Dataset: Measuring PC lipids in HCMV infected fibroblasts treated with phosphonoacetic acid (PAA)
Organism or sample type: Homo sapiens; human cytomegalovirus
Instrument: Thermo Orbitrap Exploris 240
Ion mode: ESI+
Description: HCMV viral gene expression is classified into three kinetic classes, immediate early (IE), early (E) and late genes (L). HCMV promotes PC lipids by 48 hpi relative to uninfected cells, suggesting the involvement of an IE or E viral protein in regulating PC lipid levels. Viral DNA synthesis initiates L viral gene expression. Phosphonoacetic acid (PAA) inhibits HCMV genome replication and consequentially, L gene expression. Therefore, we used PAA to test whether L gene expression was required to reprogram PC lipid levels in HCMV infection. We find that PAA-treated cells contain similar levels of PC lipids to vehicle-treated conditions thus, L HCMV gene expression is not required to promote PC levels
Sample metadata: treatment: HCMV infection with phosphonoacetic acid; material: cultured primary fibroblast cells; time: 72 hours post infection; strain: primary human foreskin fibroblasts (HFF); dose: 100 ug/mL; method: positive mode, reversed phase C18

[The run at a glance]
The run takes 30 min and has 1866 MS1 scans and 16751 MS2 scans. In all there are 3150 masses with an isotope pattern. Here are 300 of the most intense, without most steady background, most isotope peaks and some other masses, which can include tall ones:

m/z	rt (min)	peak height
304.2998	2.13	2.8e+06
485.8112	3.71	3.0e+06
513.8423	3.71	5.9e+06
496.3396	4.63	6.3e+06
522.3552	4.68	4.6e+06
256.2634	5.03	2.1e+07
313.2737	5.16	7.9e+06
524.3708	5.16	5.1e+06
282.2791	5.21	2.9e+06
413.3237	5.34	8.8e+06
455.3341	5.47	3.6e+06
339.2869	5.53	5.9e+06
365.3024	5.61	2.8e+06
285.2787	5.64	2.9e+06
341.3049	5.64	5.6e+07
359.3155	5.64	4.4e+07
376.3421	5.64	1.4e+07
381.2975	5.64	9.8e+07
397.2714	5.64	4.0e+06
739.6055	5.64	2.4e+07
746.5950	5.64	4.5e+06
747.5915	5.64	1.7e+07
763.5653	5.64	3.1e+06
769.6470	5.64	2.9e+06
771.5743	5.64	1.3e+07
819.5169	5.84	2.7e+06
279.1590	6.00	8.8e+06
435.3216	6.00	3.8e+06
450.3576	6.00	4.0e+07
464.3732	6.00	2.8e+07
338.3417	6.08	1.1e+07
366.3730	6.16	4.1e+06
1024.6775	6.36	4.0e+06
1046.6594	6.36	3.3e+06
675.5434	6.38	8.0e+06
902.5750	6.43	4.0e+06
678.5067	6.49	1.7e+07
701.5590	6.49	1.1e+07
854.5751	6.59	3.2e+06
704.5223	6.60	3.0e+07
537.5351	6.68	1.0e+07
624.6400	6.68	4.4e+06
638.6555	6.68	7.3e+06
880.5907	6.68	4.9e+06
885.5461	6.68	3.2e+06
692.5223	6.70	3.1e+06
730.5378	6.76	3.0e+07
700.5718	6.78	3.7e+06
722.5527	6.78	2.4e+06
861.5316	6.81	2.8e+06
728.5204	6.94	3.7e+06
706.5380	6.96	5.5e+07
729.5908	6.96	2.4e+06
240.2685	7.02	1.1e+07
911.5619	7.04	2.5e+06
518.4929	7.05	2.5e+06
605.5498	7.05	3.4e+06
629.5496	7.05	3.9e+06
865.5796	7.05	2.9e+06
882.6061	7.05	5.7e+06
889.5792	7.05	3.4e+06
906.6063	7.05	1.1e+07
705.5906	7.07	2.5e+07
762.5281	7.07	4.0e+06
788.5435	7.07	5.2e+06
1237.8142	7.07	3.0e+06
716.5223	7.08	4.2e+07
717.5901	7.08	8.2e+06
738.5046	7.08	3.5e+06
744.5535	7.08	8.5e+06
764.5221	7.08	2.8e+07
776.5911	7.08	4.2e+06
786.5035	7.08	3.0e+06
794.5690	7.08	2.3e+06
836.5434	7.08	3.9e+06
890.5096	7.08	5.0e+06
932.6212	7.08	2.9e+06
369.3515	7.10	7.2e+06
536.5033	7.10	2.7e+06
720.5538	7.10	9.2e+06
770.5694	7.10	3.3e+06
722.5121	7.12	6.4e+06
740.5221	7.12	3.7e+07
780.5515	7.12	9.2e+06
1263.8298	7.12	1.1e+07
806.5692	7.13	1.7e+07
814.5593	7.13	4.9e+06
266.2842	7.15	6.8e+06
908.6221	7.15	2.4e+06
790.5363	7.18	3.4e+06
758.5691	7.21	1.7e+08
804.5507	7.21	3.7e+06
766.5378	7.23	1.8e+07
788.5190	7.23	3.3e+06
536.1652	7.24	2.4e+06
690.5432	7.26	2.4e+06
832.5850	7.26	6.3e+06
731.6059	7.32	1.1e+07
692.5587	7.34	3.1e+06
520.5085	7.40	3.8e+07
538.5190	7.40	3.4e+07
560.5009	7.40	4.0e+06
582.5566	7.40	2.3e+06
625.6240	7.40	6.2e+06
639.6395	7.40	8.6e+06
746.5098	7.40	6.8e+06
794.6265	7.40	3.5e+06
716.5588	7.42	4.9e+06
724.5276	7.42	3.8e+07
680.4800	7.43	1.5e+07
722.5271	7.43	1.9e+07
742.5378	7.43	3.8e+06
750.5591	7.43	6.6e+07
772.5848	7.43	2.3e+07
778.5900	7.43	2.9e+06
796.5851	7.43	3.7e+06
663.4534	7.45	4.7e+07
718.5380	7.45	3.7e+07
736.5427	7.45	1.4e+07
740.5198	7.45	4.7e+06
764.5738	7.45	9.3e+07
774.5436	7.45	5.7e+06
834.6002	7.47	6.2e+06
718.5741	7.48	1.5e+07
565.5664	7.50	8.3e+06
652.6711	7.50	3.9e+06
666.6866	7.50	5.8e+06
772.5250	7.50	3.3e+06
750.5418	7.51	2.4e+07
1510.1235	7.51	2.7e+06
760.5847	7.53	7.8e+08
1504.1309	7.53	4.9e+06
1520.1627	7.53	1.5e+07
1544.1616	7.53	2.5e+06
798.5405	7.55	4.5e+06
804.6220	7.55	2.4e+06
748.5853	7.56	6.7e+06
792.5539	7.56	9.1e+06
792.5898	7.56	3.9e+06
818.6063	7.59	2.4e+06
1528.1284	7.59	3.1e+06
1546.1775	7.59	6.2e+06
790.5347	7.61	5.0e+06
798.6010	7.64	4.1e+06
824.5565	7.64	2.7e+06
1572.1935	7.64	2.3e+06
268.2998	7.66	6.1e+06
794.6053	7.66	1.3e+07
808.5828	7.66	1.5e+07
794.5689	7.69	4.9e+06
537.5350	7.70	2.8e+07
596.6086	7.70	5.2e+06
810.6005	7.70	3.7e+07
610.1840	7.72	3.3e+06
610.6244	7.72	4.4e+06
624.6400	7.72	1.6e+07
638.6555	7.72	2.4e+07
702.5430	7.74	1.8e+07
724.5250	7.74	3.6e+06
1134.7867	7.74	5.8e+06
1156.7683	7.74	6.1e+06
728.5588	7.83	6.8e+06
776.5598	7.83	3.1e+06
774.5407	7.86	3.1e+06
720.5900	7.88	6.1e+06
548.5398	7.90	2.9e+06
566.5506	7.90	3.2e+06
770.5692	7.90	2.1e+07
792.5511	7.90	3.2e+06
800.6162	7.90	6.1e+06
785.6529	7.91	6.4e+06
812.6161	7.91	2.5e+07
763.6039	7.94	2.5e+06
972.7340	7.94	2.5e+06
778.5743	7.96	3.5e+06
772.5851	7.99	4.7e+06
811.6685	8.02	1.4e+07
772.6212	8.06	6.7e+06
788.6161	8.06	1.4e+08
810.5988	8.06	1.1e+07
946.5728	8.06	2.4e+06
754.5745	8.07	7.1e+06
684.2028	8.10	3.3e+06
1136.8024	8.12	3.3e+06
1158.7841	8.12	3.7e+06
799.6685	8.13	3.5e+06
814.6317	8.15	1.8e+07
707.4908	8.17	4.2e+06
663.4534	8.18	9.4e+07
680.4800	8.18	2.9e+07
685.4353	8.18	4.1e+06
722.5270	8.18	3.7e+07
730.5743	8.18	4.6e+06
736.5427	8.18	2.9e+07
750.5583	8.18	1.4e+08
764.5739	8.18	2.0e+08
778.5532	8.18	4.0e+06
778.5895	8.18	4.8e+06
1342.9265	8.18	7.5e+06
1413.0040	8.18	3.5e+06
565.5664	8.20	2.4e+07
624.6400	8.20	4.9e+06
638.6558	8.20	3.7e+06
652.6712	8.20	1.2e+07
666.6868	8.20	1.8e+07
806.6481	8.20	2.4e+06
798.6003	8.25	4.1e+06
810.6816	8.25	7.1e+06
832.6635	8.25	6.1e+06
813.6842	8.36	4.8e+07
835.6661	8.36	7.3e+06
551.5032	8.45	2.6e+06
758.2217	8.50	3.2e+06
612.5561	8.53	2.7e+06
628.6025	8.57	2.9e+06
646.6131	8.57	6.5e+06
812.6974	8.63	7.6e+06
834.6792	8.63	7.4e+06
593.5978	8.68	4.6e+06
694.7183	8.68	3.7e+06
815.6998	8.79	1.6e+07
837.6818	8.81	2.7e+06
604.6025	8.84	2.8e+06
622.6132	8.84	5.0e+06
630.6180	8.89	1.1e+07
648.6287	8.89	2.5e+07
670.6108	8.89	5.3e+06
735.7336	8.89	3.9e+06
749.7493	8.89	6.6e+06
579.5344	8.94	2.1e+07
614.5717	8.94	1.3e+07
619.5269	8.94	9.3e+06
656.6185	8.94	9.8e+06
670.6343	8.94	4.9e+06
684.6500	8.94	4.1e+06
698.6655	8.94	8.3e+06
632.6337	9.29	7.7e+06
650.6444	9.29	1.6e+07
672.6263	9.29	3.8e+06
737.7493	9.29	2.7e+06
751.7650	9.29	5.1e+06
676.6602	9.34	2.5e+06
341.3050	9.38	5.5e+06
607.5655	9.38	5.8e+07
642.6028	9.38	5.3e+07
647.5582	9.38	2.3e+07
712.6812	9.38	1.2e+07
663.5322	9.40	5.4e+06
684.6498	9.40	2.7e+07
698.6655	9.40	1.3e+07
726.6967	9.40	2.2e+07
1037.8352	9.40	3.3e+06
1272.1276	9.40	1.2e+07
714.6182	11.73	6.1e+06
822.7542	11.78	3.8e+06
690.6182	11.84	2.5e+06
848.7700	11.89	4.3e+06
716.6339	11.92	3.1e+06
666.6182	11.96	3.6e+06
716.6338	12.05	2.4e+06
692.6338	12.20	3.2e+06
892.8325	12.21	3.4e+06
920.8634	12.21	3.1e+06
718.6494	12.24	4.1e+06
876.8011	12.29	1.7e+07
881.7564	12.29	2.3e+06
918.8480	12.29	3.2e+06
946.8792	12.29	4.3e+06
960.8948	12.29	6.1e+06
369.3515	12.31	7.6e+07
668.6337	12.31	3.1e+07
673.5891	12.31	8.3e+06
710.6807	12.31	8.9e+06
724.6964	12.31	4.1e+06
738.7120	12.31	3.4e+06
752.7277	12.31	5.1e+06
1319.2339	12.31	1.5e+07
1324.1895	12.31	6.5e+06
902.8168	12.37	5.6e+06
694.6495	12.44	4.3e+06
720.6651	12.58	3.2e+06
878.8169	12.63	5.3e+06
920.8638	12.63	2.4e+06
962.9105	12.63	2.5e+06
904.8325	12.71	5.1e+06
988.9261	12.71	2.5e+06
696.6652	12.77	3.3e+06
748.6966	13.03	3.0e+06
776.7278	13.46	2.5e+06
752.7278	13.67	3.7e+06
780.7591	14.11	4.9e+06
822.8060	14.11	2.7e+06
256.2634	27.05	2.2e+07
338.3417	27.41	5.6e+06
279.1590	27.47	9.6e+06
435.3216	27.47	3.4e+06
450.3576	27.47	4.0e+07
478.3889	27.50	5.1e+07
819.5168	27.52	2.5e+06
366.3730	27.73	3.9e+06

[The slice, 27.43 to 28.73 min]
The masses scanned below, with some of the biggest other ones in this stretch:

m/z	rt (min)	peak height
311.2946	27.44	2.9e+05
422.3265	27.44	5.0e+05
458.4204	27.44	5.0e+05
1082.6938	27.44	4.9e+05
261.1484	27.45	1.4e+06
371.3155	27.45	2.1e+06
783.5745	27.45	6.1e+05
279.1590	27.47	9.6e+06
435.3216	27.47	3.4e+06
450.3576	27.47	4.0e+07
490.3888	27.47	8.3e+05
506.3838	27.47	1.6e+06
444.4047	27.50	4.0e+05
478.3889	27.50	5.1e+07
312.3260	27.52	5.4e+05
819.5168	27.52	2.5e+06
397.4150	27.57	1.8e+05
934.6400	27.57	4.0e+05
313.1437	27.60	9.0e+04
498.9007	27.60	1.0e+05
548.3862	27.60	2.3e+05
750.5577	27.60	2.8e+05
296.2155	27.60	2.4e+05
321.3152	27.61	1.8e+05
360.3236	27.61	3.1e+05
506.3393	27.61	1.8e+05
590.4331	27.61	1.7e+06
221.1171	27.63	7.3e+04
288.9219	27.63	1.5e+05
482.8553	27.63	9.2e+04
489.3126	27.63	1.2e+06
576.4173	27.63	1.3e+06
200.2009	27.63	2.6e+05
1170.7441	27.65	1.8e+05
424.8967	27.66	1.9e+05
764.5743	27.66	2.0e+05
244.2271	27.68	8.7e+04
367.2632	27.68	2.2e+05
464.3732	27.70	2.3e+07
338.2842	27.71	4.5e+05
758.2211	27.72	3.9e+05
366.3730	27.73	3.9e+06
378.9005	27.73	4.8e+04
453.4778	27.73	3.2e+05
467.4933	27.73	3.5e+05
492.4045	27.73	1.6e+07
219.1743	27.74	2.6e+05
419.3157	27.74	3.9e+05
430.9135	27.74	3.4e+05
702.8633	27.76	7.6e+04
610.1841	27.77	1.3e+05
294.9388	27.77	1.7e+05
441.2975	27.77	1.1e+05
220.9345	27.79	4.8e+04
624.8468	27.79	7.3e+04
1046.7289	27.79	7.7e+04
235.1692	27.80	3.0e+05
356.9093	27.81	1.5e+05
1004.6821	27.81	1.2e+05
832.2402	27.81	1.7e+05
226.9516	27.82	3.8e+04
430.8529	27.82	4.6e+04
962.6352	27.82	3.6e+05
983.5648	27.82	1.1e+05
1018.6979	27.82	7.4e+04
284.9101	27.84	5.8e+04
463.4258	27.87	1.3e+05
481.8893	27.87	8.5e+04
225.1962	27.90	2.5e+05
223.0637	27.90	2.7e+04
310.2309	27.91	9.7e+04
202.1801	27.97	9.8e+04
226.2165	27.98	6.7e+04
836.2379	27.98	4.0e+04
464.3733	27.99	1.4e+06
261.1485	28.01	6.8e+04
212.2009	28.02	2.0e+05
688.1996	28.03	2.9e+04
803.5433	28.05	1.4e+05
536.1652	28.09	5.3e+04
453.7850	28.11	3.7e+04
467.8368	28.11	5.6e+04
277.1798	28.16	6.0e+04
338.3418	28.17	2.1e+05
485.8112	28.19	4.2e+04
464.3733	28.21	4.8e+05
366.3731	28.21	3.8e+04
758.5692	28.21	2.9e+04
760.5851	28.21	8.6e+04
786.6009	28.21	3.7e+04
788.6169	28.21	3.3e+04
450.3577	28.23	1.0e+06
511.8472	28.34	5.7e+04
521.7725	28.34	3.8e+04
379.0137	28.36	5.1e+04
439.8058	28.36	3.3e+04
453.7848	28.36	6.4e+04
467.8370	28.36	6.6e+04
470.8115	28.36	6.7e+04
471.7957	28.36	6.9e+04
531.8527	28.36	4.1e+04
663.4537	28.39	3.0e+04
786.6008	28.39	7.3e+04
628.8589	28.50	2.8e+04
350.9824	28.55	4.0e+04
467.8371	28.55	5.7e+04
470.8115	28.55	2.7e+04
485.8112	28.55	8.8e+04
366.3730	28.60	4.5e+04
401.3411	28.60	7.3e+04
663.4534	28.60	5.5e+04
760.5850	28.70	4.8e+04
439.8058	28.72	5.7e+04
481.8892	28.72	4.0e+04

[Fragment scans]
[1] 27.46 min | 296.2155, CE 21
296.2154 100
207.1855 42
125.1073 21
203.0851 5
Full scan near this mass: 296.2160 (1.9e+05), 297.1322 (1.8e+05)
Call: Ranked ion formulas (unconfirmed): C16H30N3S+, score 0.69. If right, neutral C16H29N3S, [M+H]+. Assuming C16H30N3S+: peaks explained: 207.1855 C13H23N2+, 125.1073 C7H13N2+.

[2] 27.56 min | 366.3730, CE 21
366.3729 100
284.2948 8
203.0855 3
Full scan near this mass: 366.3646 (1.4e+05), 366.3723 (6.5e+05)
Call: Composition C24H48NO+; not identified further. Estimated probability 0.98.
Peak formulas, by exact mass: 284.2948 = C18H38NO+ | 366.3729 = C24H48NO+ precursor

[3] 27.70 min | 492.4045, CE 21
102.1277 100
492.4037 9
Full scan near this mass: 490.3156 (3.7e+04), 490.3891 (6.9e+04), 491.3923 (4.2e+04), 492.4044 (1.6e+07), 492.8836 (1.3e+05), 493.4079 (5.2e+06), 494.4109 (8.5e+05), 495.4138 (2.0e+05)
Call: Tentatively CCCCCCNC(=O)CCC(C)C1CCC2C3C(O)CC4CC(O)CCC4(C)C3CC(O)C12C or a related isomer (C30H53NO4, [M+H]+). This scan alone may not settle the call. Estimated probability 0.57.
Peak formulas, by exact mass: 102.1277 = C6H16N+ | 492.4037 = C30H54NO4+ precursor
Candidates for C30H53NO4 [M+H]+, with the chance of each: CCCCCCNC(=O)CCC(C)C1CCC2C3C(O)CC4CC(O)CCC4(C)C3CC(O)C12C, p=0.30 | CCCCCCNC(=O)CCC(C)C1CCC2C3C(O)C(O)C4CC(O)CCC4(C)C3CCC12C (in silico), p=0.03 | something else, p=0.67

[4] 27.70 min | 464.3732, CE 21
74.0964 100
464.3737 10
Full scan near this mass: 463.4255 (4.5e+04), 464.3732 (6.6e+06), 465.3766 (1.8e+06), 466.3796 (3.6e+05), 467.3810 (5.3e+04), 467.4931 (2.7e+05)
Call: Best ion formula, uncertain: C28H50NO4+. This scan alone may not settle the call. Estimated probability 0.76.
Peak formulas, by exact mass: 74.0964 = C4H12N+ | 464.3737 = C28H50NO4+ precursor

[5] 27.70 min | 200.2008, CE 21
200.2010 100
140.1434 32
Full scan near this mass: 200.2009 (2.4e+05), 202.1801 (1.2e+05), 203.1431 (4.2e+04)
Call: Likely formula C12H25NO ([M+H]+, ion C12H26NO+). Estimated probability 0.86.
Peak formulas, by exact mass: 140.1434 = C9H18N+ | 200.2010 = C12H26NO+ precursor

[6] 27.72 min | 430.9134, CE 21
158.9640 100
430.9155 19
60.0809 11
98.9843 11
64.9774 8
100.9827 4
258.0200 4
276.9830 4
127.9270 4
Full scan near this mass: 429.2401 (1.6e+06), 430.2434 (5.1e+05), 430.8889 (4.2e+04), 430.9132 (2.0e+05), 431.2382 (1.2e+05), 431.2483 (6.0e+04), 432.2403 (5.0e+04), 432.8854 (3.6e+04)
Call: Reads as salt cluster ion. This scan alone may not settle the call. Estimated probability 0.78. The spectrum may be mixed.

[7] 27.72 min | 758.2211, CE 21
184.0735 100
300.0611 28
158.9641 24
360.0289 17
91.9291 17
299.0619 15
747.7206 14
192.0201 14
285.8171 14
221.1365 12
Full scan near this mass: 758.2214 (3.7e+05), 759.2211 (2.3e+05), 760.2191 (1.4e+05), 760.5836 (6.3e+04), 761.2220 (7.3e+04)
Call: Reads as siloxane background ion. This scan alone may not settle the call. Estimated probability 0.93.

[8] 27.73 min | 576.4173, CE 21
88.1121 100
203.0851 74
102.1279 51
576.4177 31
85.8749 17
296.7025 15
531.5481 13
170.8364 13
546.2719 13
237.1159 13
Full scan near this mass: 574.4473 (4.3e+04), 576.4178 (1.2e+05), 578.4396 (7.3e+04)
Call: Unknown.

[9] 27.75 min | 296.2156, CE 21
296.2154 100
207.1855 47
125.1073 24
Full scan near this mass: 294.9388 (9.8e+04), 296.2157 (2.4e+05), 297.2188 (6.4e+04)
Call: Ranked ion formulas (unconfirmed): C16H30N3S+, score 0.71. If right, neutral C16H29N3S, [M+H]+. Assuming C16H30N3S+: peaks explained: 207.1855 C13H23N2+, 125.1073 C7H13N2+.

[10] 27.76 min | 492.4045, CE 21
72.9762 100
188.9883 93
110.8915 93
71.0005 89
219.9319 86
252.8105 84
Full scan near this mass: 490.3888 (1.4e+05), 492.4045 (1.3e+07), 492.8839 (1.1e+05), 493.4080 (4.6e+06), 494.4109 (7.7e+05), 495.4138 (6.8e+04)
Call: Best ion formula, uncertain: C30H54NO4+. This scan alone may not settle the call. Much of the strong signal is not assigned to this ion.

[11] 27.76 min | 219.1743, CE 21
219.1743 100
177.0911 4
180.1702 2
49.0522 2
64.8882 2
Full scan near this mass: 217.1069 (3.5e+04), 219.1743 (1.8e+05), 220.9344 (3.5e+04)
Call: Best ion formula, uncertain: C15H23O+. May be an in-source fragment.

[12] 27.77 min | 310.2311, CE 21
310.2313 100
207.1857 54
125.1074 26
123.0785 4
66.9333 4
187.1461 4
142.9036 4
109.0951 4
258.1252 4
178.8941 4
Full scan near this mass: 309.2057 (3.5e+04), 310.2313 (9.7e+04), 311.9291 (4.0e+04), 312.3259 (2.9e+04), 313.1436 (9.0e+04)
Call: [M+H]+ of C17H31N3S; best candidate, uncertain: N,N'-dicyclohexylthiomorpholine-4-carboximidamide, C1CCC(N=C(NC2CCCCC2)N2CCSCC2)CC1. Estimated probability 0.55.
Peak formulas, by exact mass: 125.1074 = C7H13N2+ | 207.1857 = C13H23N2+ | 310.2313 = C17H32N3S+ precursor
Candidates for C17H31N3S [M+H]+, with the chance of each: N,N'-dicyclohexylthiomorpholine-4-carboximidamide, C1CCC(N=C(NC2CCCCC2)N2CCSCC2)CC1, p=0.55 | something else, p=0.45

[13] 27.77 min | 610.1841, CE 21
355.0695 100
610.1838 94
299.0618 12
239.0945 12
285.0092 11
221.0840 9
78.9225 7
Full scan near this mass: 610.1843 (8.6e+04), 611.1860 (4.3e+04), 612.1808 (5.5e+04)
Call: Reads as siloxane background ion. Estimated probability 0.95.

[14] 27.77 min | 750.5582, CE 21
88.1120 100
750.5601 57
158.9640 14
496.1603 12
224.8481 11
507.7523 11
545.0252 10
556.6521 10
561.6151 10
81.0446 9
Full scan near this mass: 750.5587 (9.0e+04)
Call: No confident match or formula.

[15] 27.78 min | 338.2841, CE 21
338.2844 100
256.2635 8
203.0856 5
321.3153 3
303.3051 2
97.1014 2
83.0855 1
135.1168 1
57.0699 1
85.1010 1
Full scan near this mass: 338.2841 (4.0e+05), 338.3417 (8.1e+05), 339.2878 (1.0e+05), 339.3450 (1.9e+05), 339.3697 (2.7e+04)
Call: Unknown. The spectrum may be mixed.

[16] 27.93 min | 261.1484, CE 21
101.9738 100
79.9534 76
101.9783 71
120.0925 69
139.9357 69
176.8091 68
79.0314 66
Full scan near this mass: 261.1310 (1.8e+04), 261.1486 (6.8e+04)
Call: Best ion formula, uncertain: C16H21O3+. This scan alone may not settle the call. Much of the strong signal is not assigned to this ion.

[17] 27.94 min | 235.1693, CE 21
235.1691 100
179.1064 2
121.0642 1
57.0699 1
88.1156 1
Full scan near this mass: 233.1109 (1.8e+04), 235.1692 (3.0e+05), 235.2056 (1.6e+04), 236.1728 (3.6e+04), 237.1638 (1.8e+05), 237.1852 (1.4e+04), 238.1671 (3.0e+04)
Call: Likely formula C15H22O2 ([M+H]+, ion C15H23O2+). Estimated probability 0.78.
Peak formulas, by exact mass: 57.0699 = C4H9+ | 121.0642 = C8H9O+ | 179.1064 = C11H15O2+ | 235.1691 = C15H23O2+ precursor
Candidates for C15H22O2 [M+H]+, with the chance of each: 3,5-Ditert-butyl-4-hydroxybenzaldehyde, CC(C)(C)c1cc(C=O)cc(C(C)(C)C)c1O, p=0.30 | 3,5-Di-tert-butylsalicylaldehyde, CC(C)(C)c1cc(C=O)c(O)c(C(C)(C)C)c1, p=0.06 | 6-tert-butyl-2,2-dimethyl-3,4-dihydrochromen-7-ol, CC1(C)CCc2cc(C(C)(C)C)c(O)cc2O1, p=0.05 | something else, p=0.59

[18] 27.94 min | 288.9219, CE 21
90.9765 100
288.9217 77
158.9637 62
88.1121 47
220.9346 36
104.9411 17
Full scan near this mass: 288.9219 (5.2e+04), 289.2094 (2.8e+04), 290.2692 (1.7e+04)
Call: Reads as inorganic or metal-containing ion. Estimated probability 0.80.

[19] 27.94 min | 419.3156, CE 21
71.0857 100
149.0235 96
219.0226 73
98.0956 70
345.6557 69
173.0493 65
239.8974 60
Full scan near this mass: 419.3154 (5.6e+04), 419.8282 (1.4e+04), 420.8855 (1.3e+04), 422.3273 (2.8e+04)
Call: Tentatively Diisononyl phthalate, CC(C)CCCCCCOC(=O)c1ccccc1C(=O)OCCCCCCC(C)C or a related isomer (C26H42O4, [M+H]+).

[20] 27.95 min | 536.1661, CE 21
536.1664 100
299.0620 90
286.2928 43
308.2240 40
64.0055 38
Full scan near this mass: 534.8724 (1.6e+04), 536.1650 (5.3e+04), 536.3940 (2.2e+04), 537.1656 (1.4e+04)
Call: Reads as siloxane background ion. This scan alone may not settle the call. Estimated probability 0.93.

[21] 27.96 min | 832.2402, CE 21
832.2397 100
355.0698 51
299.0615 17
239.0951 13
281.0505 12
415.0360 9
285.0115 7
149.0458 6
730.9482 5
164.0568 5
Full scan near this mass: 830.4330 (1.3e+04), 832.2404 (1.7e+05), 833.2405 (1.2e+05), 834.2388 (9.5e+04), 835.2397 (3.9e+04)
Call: No annotation.

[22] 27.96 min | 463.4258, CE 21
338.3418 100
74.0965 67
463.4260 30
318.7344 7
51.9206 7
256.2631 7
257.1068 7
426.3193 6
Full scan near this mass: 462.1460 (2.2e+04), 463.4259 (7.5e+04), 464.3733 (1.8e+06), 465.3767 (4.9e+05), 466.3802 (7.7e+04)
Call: Composition C29H55N2O2+; not identified further. Estimated probability 0.94.
Peak formulas, by exact mass: 74.0965 = C4H12N+ | 256.2631 = C16H34NO+ | 338.3418 = C22H44NO+ | 463.4260 = C29H55N2O2+ precursor
Candidates for C29H54N2O2 [M+H]+, with the chance of each: N-cyclohexyl-N-(cyclohexylcarbamoyl)hexadecanamide, CCCCCCCCCCCCCCCC(=O)N(C(=O)NC1CCCCC1)C1CCCCC1, p=0.19 | something else, p=0.81

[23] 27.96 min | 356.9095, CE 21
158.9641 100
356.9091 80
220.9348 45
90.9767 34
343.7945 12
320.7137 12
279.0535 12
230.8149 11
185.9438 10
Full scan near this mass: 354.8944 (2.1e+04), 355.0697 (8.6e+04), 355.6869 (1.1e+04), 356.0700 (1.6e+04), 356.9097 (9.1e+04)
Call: Reads as inorganic or metal-containing ion. This scan alone may not settle the call. Estimated probability 0.78.

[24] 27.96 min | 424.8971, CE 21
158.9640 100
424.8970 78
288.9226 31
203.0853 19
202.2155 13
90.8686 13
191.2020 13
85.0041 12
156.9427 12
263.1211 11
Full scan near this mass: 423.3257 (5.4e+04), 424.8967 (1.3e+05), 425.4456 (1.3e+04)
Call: Reads as inorganic or metal-containing ion. This scan alone may not settle the call. Estimated probability 0.78.

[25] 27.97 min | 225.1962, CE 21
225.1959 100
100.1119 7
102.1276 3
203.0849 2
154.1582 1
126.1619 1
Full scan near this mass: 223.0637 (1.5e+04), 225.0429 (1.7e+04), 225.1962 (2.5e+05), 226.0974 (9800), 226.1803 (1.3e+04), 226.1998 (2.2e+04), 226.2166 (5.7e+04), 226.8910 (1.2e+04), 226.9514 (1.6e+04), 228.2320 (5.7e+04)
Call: Best ion formula, uncertain: C13H25N2O+. Estimated probability 0.54.
Peak formulas, by exact mass: 100.1119 = C6H14N+ | 102.1276 = C6H16N+ | 154.1582 = C10H20N+ | 225.1959 = C13H25N2O+ precursor
Candidates for C13H24N2O [M+H]+, with the chance of each: Dicyclohexylurea, O=C(NC1CCCCC1)NC1CCCCC1, p=0.36 | something else, p=0.64

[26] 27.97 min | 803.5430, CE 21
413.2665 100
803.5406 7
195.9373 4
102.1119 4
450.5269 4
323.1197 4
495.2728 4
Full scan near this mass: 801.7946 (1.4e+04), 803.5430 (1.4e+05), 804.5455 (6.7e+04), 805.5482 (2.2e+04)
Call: Best ion formula, uncertain: C48H76NaO8+. Estimated probability 0.71.
Peak formulas, by exact mass: 413.2665 = C24H38NaO4+ | 803.5406 = C48H76NaO8+ precursor

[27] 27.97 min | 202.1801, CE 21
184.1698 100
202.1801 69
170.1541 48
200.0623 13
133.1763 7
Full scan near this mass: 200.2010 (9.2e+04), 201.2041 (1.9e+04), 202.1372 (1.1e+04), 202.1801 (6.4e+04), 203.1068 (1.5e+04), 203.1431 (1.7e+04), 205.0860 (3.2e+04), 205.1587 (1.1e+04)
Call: Likely formula C11H23NO2 ([M+H]+, ion C11H24NO2+). Estimated probability 0.89.
Peak formulas, by exact mass: 170.1541 = C10H20NO+ | 184.1698 = C11H22NO+ | 202.1801 = C11H24NO2+ precursor
Candidates for C11H23NO2 [M+H]+, with the chance of each: 11-aminoundecanoicacid, NCCCCCCCCCCC(=O)O, p=0.15 | something else, p=0.85

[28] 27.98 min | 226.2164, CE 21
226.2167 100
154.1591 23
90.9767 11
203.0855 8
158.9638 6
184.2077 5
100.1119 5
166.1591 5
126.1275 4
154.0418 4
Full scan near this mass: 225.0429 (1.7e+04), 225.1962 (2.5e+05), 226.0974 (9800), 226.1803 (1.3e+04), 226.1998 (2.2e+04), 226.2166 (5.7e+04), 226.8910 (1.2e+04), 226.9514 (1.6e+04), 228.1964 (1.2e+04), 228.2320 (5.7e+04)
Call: Composition C14H28NO+; not identified further. This scan alone may not settle the call. Estimated probability 0.97.
Peak formulas, by exact mass: 100.1119 = C6H14N+ | 126.1275 = C8H16N+ | 154.1591 = C10H20N+ | 166.1591 = C11H20N+ | 226.2167 = C14H28NO+ precursor

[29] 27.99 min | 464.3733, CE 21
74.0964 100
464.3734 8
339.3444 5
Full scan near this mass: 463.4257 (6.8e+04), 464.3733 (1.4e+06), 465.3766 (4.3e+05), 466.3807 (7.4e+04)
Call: Best ion formula, uncertain: C28H50NO4+. Estimated probability 0.78.
Peak formulas, by exact mass: 74.0964 = C4H12N+ | 464.3734 = C28H50NO4+ precursor

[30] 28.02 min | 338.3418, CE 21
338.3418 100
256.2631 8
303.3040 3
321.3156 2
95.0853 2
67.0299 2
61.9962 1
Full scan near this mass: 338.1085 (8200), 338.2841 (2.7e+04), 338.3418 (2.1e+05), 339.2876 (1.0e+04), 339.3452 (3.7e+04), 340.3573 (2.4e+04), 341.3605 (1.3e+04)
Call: Composition C22H44NO+; not identified further. Estimated probability 1.00.
Peak formulas, by exact mass: 95.0853 = C7H11+ | 256.2631 = C16H34NO+ | 303.3040 = C22H39+ | 321.3156 = C22H41O+ | 338.3418 = C22H44NO+ precursor

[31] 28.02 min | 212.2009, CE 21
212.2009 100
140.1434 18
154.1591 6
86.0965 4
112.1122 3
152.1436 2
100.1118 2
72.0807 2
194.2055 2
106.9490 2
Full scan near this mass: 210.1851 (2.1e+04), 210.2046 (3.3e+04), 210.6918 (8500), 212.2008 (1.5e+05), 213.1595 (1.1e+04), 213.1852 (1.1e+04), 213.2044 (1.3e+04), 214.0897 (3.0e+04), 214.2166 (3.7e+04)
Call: Composition C13H26NO+; not identified further. Estimated probability 0.99.
Peak formulas, by exact mass: 72.0807 = C4H10N+ | 86.0965 = C5H12N+ | 100.1118 = C6H14N+ | 112.1122 = C7H14N+ | 140.1434 = C9H18N+ | 152.1436 = C10H18N+ | 154.1591 = C10H20N+ | 212.2009 = C13H26NO+ precursor

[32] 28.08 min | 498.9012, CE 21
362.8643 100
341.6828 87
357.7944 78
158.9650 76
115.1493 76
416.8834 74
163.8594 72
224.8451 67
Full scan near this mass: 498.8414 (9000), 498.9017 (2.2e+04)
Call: Reads as salt cluster ion. Estimated probability 0.65.

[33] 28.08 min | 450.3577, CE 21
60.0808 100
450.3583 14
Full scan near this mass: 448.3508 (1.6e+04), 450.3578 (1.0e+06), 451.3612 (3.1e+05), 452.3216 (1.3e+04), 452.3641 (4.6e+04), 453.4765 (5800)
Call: Composition C27H48NO4+; not identified further. Estimated probability 0.97.
Peak formulas, by exact mass: 60.0808 = C3H10N+ | 450.3583 = C27H48NO4+ precursor

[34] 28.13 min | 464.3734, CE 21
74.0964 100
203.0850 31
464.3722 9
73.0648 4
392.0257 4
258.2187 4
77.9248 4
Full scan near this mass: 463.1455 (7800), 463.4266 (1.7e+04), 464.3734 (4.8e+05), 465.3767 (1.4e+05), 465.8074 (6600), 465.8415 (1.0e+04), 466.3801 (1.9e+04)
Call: Best ion formula, uncertain: C28H50NO4+. Estimated probability 0.71.
Peak formulas, by exact mass: 73.0648 = C4H9O+ | 74.0964 = C4H12N+ | 464.3722 = C28H50NO4+ precursor

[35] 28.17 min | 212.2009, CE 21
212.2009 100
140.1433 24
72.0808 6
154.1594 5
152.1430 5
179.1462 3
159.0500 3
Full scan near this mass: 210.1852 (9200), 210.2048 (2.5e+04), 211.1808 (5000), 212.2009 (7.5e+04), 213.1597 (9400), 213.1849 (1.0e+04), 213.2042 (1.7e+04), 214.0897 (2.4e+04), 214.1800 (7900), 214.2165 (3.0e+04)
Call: Composition C13H26NO+; not identified further. Estimated probability 1.00.
Peak formulas, by exact mass: 72.0808 = C4H10N+ | 140.1433 = C9H18N+ | 152.1430 = C10H18N+ | 154.1594 = C10H20N+ | 212.2009 = C13H26NO+ precursor

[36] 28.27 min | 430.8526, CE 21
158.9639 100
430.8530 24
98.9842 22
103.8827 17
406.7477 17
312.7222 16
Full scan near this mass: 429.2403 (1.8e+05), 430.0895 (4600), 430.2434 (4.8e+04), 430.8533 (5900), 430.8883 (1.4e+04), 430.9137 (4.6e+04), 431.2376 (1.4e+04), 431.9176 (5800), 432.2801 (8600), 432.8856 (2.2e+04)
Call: Reads as inorganic or metal-containing ion. Estimated probability 0.65. The spectrum may be mixed.

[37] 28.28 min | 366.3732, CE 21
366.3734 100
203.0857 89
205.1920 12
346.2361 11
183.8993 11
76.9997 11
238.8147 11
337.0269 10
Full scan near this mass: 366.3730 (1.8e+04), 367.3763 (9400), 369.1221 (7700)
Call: Best ion formula, uncertain: C24H48NO+. This scan alone may not settle the call. Much of the strong signal is not assigned to this ion.

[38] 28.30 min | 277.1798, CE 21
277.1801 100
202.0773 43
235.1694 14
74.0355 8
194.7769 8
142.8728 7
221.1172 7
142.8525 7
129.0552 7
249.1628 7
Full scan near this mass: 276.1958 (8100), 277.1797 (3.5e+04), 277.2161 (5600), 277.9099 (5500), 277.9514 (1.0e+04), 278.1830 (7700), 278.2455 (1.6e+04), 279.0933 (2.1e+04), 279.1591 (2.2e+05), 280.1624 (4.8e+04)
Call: Composition C17H25O3+; not identified further. This scan alone may not settle the call.

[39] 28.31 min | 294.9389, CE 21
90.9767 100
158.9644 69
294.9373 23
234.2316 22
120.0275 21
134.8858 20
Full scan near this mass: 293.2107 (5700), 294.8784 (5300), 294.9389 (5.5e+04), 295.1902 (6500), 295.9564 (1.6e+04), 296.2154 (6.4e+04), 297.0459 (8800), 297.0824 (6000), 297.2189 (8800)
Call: Reads as salt cluster ion. Estimated probability 0.65.

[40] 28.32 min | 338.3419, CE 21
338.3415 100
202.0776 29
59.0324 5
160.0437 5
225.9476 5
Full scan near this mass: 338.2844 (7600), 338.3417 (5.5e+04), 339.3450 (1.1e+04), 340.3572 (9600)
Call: Best ion formula, uncertain: C22H44NO+. This scan alone may not settle the call.

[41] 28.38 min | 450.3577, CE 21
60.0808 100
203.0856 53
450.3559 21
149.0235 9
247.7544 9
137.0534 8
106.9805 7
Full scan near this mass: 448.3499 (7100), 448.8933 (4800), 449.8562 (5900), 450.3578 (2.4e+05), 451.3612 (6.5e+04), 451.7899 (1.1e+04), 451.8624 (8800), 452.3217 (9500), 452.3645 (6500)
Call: Best ion formula, uncertain: C27H48NO4+. Estimated probability 0.81.
Peak formulas, by exact mass: 60.0808 = C3H10N+ | 149.0235 = C8H5O3+ | 450.3559 = C27H48NO4+ precursor

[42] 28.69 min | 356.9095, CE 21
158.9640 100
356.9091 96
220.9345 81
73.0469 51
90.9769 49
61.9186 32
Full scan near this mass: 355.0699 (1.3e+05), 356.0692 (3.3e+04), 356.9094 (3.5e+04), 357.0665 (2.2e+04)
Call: Reads as inorganic or metal-containing ion. Estimated probability 0.80.

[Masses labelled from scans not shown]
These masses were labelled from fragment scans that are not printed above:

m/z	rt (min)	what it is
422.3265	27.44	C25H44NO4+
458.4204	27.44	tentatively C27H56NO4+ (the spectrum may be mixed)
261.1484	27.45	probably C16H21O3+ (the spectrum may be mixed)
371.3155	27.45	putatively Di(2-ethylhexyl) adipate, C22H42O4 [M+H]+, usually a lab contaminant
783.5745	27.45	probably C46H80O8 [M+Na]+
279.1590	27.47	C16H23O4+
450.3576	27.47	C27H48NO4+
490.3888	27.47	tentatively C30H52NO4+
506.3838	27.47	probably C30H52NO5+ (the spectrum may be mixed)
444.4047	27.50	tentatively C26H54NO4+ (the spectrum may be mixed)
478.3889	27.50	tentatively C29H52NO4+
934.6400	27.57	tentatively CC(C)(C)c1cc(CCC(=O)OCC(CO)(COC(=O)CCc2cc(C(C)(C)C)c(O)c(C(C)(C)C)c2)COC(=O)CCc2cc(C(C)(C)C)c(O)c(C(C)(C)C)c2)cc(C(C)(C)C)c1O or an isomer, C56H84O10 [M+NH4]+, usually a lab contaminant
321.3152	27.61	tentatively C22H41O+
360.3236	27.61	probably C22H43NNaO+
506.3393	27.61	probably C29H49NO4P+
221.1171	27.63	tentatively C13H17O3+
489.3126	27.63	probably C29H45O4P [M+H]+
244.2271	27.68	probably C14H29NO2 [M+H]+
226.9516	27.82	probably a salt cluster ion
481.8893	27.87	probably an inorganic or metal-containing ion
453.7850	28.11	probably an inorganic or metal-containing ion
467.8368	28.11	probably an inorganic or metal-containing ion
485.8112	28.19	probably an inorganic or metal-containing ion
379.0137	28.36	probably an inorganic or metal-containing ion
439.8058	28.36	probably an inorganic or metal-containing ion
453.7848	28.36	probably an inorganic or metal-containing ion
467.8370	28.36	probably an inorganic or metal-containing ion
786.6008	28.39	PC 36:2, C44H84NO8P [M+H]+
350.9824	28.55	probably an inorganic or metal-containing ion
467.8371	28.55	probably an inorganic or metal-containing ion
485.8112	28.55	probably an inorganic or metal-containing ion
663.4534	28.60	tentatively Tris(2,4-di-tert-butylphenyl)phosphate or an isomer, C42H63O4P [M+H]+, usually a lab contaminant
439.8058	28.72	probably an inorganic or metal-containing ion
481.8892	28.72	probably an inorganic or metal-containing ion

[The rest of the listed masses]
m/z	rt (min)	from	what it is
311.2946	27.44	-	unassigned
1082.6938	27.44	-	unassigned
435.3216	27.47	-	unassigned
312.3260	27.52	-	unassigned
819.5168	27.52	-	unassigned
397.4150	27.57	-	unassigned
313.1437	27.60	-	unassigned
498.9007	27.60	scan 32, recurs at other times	probably a salt cluster ion (perhaps background, or a peak's tail)
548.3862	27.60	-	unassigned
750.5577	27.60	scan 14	unassigned
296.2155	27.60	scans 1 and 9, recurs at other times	unassigned (perhaps background, or a peak's tail)
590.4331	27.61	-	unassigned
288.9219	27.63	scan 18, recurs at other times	probably an inorganic or metal-containing ion (perhaps background, or a peak's tail)
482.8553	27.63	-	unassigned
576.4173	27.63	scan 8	unassigned
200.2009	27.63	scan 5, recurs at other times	probably C12H25NO [M+H]+ (perhaps background, or a peak's tail)
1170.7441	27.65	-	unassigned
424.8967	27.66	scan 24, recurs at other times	probably an inorganic or metal-containing ion (perhaps background, or a peak's tail)
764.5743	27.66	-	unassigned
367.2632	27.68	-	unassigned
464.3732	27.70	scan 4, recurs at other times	tentatively C28H50NO4+ (perhaps background, or a peak's tail)
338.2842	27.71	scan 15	unassigned
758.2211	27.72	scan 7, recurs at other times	probably a siloxane background ion (perhaps background, or a peak's tail)
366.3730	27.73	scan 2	C24H48NO+
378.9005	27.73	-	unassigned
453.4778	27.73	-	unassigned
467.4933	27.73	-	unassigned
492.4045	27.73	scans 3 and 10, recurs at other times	tentatively CCCCCCNC(=O)CCC(C)C1CCC2C3C(O)CC4CC(O)CCC4(C)C3CC(O)C12C or an isomer, C30H53NO4 [M+H]+ (perhaps background, or a peak's tail)
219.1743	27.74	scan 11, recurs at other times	tentatively C15H23O+ (perhaps background, or a peak's tail)
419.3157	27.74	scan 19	tentatively Diisononyl phthalate or an isomer, C26H42O4 [M+H]+, usually a lab contaminant
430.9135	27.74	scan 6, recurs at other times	probably a salt cluster ion (perhaps background, or a peak's tail)
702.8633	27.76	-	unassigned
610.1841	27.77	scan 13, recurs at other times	probably a siloxane background ion (perhaps background, or a peak's tail)
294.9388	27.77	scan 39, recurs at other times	probably a salt cluster ion (perhaps background, or a peak's tail)
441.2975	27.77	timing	probably [M+Na]+ of the molecule that gives 419.3157 (tentatively Diisononyl phthalate or an isomer), usually a lab contaminant
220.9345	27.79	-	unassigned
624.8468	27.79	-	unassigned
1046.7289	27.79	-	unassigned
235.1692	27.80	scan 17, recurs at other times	probably C15H22O2 [M+H]+ (perhaps background, or a peak's tail)
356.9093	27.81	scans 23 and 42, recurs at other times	probably an inorganic or metal-containing ion (perhaps background, or a peak's tail)
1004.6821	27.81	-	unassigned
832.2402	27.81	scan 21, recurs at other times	unassigned (perhaps background, or a peak's tail)
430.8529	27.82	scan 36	probably an inorganic or metal-containing ion
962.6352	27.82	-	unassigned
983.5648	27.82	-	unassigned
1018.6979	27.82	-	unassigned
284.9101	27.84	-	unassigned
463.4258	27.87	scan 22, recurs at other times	C29H55N2O2+ (perhaps background, or a peak's tail)
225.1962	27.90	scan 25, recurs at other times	tentatively C13H25N2O+ (perhaps background, or a peak's tail)
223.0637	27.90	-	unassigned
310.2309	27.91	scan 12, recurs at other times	tentatively N,N'-dicyclohexylthiomorpholine-4-carboximidamide, C17H31N3S [M+H]+ (perhaps background, or a peak's tail)
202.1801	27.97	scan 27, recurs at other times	probably C11H23NO2 [M+H]+ (perhaps background, or a peak's tail)
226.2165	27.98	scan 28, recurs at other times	probably C14H28NO+ (perhaps background, or a peak's tail)
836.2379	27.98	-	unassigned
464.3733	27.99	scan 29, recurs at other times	tentatively C28H50NO4+ (perhaps background, or a peak's tail)
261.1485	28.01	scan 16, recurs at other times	tentatively C16H21O3+ (the spectrum may be mixed) (perhaps background, or a peak's tail)
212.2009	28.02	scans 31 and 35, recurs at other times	C13H26NO+ (perhaps background, or a peak's tail)
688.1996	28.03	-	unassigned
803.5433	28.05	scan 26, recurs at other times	tentatively C48H76NaO8+ (perhaps background, or a peak's tail)
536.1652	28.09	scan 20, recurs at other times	probably a siloxane background ion (perhaps background, or a peak's tail)
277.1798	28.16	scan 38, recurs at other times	probably C17H25O3+ (perhaps background, or a peak's tail)
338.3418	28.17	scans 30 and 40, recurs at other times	C22H44NO+ (perhaps background, or a peak's tail)
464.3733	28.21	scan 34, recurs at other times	tentatively C28H50NO4+ (perhaps background, or a peak's tail)
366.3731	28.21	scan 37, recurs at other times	tentatively C24H48NO+ (the spectrum may be mixed) (perhaps background, or a peak's tail)
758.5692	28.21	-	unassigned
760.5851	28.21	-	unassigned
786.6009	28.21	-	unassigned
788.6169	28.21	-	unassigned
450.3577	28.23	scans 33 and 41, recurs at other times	C27H48NO4+ (perhaps background, or a peak's tail)
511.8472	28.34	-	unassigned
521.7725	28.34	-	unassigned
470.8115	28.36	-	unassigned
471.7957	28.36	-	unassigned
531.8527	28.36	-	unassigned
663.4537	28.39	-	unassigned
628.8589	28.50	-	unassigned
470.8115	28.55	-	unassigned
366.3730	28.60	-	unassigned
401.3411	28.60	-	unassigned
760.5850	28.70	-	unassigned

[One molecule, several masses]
- At 27.74 min, 2 masses probably come from one molecule, tentatively Diisononyl phthalate or an isomer (C26H42O4), usually a lab contaminant: 419.3157 [M+H]+ and 441.2975 [M+Na]+.